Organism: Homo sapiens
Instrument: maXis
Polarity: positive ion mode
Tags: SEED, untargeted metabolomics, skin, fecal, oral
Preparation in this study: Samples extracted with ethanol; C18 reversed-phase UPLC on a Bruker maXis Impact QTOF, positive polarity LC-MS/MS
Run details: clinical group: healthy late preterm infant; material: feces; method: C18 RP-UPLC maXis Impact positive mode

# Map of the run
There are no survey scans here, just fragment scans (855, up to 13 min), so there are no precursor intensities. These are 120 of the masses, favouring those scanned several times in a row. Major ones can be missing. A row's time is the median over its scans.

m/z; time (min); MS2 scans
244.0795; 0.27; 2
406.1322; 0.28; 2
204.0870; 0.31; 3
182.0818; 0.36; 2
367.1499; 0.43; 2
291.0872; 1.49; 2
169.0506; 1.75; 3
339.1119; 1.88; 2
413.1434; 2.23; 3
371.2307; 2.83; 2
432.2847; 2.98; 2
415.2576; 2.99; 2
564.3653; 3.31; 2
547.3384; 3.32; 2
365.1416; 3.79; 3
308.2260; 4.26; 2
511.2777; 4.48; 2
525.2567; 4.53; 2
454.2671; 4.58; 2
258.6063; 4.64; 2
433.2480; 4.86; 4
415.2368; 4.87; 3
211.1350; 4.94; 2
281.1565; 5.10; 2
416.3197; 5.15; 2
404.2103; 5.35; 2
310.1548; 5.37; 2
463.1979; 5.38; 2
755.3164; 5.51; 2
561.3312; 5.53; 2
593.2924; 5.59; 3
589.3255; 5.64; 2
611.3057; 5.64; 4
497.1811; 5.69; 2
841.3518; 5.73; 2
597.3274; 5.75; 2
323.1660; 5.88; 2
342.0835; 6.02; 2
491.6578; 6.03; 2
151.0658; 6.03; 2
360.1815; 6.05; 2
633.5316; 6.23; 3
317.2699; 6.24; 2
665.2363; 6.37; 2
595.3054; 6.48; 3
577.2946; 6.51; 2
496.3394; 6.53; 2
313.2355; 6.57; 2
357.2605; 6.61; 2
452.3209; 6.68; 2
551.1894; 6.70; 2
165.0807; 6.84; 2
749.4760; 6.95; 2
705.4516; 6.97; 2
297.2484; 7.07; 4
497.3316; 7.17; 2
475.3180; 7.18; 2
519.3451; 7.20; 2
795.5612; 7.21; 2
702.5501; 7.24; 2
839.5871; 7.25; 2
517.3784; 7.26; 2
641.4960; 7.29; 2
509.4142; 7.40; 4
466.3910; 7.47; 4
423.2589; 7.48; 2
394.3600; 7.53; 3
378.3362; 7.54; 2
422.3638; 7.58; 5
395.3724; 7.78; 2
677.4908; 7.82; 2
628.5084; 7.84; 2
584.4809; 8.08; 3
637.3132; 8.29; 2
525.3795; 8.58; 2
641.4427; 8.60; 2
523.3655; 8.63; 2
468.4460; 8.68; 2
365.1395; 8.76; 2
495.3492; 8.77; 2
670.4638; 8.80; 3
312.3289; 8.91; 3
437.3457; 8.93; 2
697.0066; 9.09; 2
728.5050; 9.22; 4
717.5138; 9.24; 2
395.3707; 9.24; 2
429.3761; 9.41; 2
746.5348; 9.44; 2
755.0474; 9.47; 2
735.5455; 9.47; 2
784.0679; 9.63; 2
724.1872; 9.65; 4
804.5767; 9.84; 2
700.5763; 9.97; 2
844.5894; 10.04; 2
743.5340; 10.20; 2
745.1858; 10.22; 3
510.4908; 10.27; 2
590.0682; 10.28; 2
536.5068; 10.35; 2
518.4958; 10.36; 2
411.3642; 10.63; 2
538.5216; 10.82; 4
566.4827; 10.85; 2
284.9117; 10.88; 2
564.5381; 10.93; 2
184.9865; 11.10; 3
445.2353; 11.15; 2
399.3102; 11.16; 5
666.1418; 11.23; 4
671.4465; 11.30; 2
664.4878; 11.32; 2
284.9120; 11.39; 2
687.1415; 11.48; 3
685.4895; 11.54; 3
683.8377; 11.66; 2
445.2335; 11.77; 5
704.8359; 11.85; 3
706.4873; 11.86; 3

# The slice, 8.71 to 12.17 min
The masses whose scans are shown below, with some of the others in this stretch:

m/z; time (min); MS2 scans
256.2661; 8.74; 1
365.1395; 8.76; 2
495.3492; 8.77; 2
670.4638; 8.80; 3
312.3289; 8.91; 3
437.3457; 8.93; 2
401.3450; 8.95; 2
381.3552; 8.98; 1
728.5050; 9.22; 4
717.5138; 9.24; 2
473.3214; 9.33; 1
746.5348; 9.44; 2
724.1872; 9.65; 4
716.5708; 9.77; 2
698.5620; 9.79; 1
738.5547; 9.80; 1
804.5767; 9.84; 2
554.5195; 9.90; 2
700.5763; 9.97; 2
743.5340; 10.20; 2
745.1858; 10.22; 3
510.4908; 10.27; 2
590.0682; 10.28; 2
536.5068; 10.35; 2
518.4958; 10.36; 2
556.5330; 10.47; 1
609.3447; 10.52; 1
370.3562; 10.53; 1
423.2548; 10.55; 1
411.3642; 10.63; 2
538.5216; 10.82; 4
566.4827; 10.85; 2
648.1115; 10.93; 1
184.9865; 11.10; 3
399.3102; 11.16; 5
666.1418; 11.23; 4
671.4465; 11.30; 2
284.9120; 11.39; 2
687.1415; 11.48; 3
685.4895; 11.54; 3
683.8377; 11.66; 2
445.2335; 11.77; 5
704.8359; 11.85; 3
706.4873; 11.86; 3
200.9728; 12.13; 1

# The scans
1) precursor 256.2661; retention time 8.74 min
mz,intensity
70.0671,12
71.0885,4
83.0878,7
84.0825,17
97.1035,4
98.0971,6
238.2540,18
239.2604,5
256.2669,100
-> C16H34NO+; most likely C16H33NO as [M+H]+. No structure assigned. Confidence 0.98.
Annotated peaks:
- 256.2669 = C16H34NO+ (precursor)
- 238.2540 = C16H32N+ loss of H2O
- 98.0971 = C6H12N+
- 84.0825 = C5H10N+
- 70.0671 = C4H8N+

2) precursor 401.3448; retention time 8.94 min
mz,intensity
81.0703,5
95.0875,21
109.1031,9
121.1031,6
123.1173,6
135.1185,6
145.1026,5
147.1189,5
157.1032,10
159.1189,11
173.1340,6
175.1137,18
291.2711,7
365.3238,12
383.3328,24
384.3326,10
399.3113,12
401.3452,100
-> Formula C27H44O2, ion [M+H]+. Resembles 7-Oxocholesterol (CC(C)CCCC(C)C1CCC2C3C(=O)C=C4CC(O)CCC4(C)C3CCC12C) but not peak for peak; possibly an isomer. Ambiguous: Calcidiol (C=C1CCC(O)CC1=CC=C1CCCC2(C)C1CCC2C(C)CCCC(C)(C)O) fits too.
Annotated peaks:
- 401.3452 = C27H45O2+ (precursor)
- 383.3328 = C27H43O+ loss of H2O
- 365.3238 = C27H41+ loss of 2 H2O
- 175.1137 = C12H15O+
- 173.1340 = C13H17+
- 159.1189 = C12H15+
- 157.1032 = C12H13+
- 147.1189 = C11H15+
- 145.1026 = C11H13+
- 135.1185 = C10H15+
- 123.1173 = C9H15+
- 121.1031 = C9H13+
- 109.1031 = C8H13+
- 95.0875 = C7H11+
- 81.0703 = C6H9+

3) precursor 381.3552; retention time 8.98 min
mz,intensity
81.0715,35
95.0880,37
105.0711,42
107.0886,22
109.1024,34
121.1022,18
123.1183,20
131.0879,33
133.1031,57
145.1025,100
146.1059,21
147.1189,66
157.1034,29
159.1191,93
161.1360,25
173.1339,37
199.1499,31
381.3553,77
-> C28H45+; most likely C28H48O2 as [M+H-2H2O]+. No structure assigned. Confidence 0.72.
Annotated peaks:
- 381.3553 = C28H45+ (precursor)
- 199.1499 = C15H19+
- 173.1339 = C13H17+
- 159.1191 = C12H15+
- 157.1034 = C12H13+
- 147.1189 = C11H15+
- 145.1025 = C11H13+
- 133.1031 = C10H13+
- 123.1183 = C9H15+
- 121.1022 = C9H13+
- 109.1024 = C8H13+
- 105.0711 = C8H9+
- 81.0715 = C6H9+

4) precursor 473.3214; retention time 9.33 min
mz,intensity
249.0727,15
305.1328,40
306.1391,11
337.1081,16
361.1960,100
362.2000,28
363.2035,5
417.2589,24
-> C29H46O3P+; most likely C29H45O3P as [M+H]+. No structure assigned. Confidence 0.94.
Candidates for C29H45O3P [M+H]+, with the chance of each:
- CC(C)(C)c1ccc(OP(C)(=O)Oc2ccc(C(C)(C)C)cc2C(C)(C)C)c(C(C)(C)C)c1, p=0.25
- bis(2,4-ditert-butylphenyl) methyl phosphite, COP(Oc1ccc(C(C)(C)C)cc1C(C)(C)C)Oc1ccc(C(C)(C)C)cc1C(C)(C)C, p=0.14
- Cc1cc(C(C)(C)C)c(OP(O)Oc2ccc(C(C)(C)C)cc2C(C)(C)C)c(C(C)(C)C)c1, p=0.11
- not listed, p=0.50
Annotated peaks:
- 417.2589 = C25H38O3P+ loss of C4H8
- 361.1960 = C21H30O3P+
- 305.1328 = C17H22O3P+

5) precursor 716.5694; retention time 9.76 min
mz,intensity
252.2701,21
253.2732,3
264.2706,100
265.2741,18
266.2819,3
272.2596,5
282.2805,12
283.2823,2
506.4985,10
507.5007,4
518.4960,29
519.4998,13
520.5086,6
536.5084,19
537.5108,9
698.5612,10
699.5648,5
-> C40H78NO9+; most likely C40H77NO9 as [M+H]+. No structure assigned. Confidence 1.00.
Annotated peaks:
- 698.5612 = C40H76NO8+ loss of H2O
- 536.5084 = C34H66NO3+
- 520.5086 = C34H66NO2+
- 518.4960 = C34H64NO2+
- 506.4985 = C33H64NO2+
- 282.2805 = C18H36NO+
- 272.2596 = C16H34NO2+
- 264.2706 = C18H34N+
- 252.2701 = C17H34N+

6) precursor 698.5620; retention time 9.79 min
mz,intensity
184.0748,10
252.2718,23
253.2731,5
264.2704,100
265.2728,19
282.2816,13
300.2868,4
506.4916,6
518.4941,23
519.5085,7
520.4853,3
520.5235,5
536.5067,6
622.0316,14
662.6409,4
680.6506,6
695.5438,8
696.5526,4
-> Elutes with scan 5, and the two masses fit one molecule, C40H77NO9, as [M+H]+ there and [M+H-H2O]+ here. From this scan alone: [M+H]+ of HexCer 18:1;O2/16:1, C40H75NO8 (rule-based lipid annotation). Double-bond positions are not determined.
Annotated peaks:
- 536.5067 = C34H66NO3+
- 518.4941 = C34H64NO2+
- 506.4916 = C33H64NO2+
- 282.2816 = C18H36NO+
- 264.2704 = C18H34N+
- 252.2718 = C17H34N+

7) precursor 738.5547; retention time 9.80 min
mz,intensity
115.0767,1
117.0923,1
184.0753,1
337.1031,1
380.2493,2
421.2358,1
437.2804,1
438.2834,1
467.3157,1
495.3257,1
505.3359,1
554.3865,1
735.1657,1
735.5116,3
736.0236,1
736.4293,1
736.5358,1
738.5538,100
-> Elutes with scan 5, and together they fit one molecule, C40H77NO9, as [M+H]+ there and [M+Na]+ here. That would make the ion C40H77NNaO9+.
Annotated peaks:
- 738.5538 = C40H77NNaO9+ (precursor)
- 438.2834 = C22H41NNaO6+
- 437.2804 = C21H41O9+
- 117.0923 = C6H13O2+
- 115.0767 = C6H11O2+

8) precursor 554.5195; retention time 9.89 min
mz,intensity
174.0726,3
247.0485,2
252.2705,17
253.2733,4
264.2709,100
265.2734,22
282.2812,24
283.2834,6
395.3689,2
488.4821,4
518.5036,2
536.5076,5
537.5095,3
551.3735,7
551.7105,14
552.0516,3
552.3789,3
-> C34H68NO4+; most likely C34H67NO4 as [M+H]+. No structure assigned. Confidence 0.96.
Annotated peaks:
- 536.5076 = C34H66NO3+ loss of H2O
- 488.4821 = C33H62NO+
- 282.2812 = C18H36NO+
- 264.2709 = C18H34N+
- 252.2705 = C17H34N+

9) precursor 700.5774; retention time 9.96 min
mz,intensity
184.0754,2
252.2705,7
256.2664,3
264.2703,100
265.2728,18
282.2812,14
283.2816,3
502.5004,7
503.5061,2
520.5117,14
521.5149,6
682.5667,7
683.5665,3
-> hexosylceramide; HexCer 18:1;O2/16:0; C40H77NO8; [M+H]+.
Annotated peaks:
- 682.5667 = C40H76NO7+ loss of H2O
- 520.5117 = C34H66NO2+
- 502.5004 = C34H64NO+
- 282.2812 = C18H36NO+
- 264.2703 = C18H34N+
- 252.2705 = C17H34N+

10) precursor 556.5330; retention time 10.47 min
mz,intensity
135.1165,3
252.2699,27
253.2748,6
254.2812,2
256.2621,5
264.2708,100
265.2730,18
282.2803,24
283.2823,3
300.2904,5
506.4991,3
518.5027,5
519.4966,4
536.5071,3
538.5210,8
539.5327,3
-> A weak lead: Cer 34:0;O3, C34H69NO4, [M+H]+. Confidence 0.59.
Annotated peaks:
- 538.5210 = C34H68NO3+ loss of H2O
- 300.2904 = C18H38NO2+
- 282.2803 = C18H36NO+
- 264.2708 = C18H34N+
- 252.2699 = C17H34N+

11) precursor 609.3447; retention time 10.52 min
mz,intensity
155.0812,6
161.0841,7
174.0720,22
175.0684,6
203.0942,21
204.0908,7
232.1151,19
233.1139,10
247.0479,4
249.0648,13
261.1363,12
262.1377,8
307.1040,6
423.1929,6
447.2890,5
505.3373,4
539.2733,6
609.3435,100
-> Tentative composition C34H50NaO8+. This scan alone may not settle the call.

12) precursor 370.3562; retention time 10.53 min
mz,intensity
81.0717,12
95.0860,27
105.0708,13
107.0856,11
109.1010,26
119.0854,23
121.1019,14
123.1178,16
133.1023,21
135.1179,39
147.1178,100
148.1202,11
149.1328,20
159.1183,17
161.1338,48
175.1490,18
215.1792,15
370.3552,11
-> Tentative composition C27H45+. What was isolated is the M+1 isotope of that ion. Confidence 0.76.

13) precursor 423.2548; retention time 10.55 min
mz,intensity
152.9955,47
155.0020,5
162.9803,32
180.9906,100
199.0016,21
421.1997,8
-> Tentative composition C20H40O7P+. This scan alone may not settle the call. Confidence 0.59.
Candidates for C20H39O7P [M+H]+, with the chance of each:
- dibutyl 2-dibutoxyphosphorylbutanedioate, CCCCOC(=O)CC(C(=O)OCCCC)P(=O)(OCCCC)OCCCC, p=0.20
- (1,4-dioctoxy-1,4-dioxobutan-2-yl)phosphonic acid, CCCCCCCCOC(=O)CC(C(=O)OCCCCCCCC)P(=O)(O)O, p=0.07
- not listed, p=0.73
Annotated peaks:
- 199.0016 = C4H8O7P+
- 180.9906 = C4H6O6P+
- 162.9803 = C4H4O5P+
- 152.9955 = C3H6O5P+

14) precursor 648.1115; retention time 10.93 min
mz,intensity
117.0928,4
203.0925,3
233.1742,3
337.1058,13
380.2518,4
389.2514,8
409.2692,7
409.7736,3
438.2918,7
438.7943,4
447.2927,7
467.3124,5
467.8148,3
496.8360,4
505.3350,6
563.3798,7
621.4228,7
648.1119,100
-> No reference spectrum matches. Formula: undetermined. Small ions: 117.0928 C6H13O2+.

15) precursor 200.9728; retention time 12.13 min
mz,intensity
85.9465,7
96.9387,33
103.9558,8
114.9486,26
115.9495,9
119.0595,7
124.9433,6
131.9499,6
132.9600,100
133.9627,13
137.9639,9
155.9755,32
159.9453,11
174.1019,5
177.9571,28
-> Likely inorganic or metal-containing ion. Confidence 0.80.

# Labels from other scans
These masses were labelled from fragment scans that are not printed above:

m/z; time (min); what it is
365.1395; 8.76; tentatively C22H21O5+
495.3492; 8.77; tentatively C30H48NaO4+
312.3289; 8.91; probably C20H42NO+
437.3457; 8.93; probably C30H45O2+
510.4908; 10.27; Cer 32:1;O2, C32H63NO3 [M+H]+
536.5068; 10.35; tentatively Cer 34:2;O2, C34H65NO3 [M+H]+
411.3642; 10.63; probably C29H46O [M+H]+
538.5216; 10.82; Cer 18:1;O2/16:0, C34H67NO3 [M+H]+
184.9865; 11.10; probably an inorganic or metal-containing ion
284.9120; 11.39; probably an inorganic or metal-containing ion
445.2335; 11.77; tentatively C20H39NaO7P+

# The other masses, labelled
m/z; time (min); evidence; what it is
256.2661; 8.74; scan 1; probably C16H33NO [M+H]+
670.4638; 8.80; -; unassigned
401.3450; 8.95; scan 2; tentatively 7-Oxocholesterol or an isomer, C27H44O2 [M+H]+
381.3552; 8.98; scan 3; probably C28H48O2 [M+H-2H2O]+
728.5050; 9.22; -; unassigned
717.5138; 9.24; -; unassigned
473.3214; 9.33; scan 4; probably C29H45O3P [M+H]+
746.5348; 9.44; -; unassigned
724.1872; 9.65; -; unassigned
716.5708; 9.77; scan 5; probably C40H77NO9 [M+H]+
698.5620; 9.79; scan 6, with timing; HexCer 18:1;O2/16:1, C40H75NO8 [M+H]+, though it may just be [M+H-H2O]+ of the molecule that gives 716.5708 (C40H77NO9)
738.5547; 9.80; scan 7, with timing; probably [M+Na]+ of the molecule that gives 716.5708 (C40H77NO9)
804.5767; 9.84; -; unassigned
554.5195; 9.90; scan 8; probably C34H67NO4 [M+H]+
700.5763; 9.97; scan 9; HexCer 18:1;O2/16:0, C40H77NO8 [M+H]+
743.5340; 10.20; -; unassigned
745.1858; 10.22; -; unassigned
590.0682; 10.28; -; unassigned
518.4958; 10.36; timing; probably [M+H-H2O]+ of the molecule that gives 536.5068 (tentatively Cer 34:2;O2)
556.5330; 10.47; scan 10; tentatively Cer 34:0;O3, C34H69NO4 [M+H]+
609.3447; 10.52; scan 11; tentatively C34H50NaO8+
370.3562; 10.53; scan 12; perhaps an isotope peak of C27H45+
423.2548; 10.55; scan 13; tentatively C20H40O7P+
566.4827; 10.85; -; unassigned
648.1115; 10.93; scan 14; unassigned
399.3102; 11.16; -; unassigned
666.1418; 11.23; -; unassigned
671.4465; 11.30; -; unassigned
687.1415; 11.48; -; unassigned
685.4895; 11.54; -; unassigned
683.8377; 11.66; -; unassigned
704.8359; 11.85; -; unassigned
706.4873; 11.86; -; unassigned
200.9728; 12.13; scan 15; probably an inorganic or metal-containing ion

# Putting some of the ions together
- At 9.77 min, 2 masses probably come from one molecule, C40H77NO9: 716.5708 [M+H]+ and 738.5547 [M+Na]+.
- At 10.35 min, 2 masses probably come from one molecule, tentatively Cer 34:2;O2 (C34H65NO3): 536.5068 [M+H]+ and 518.4958 [M+H-H2O]+.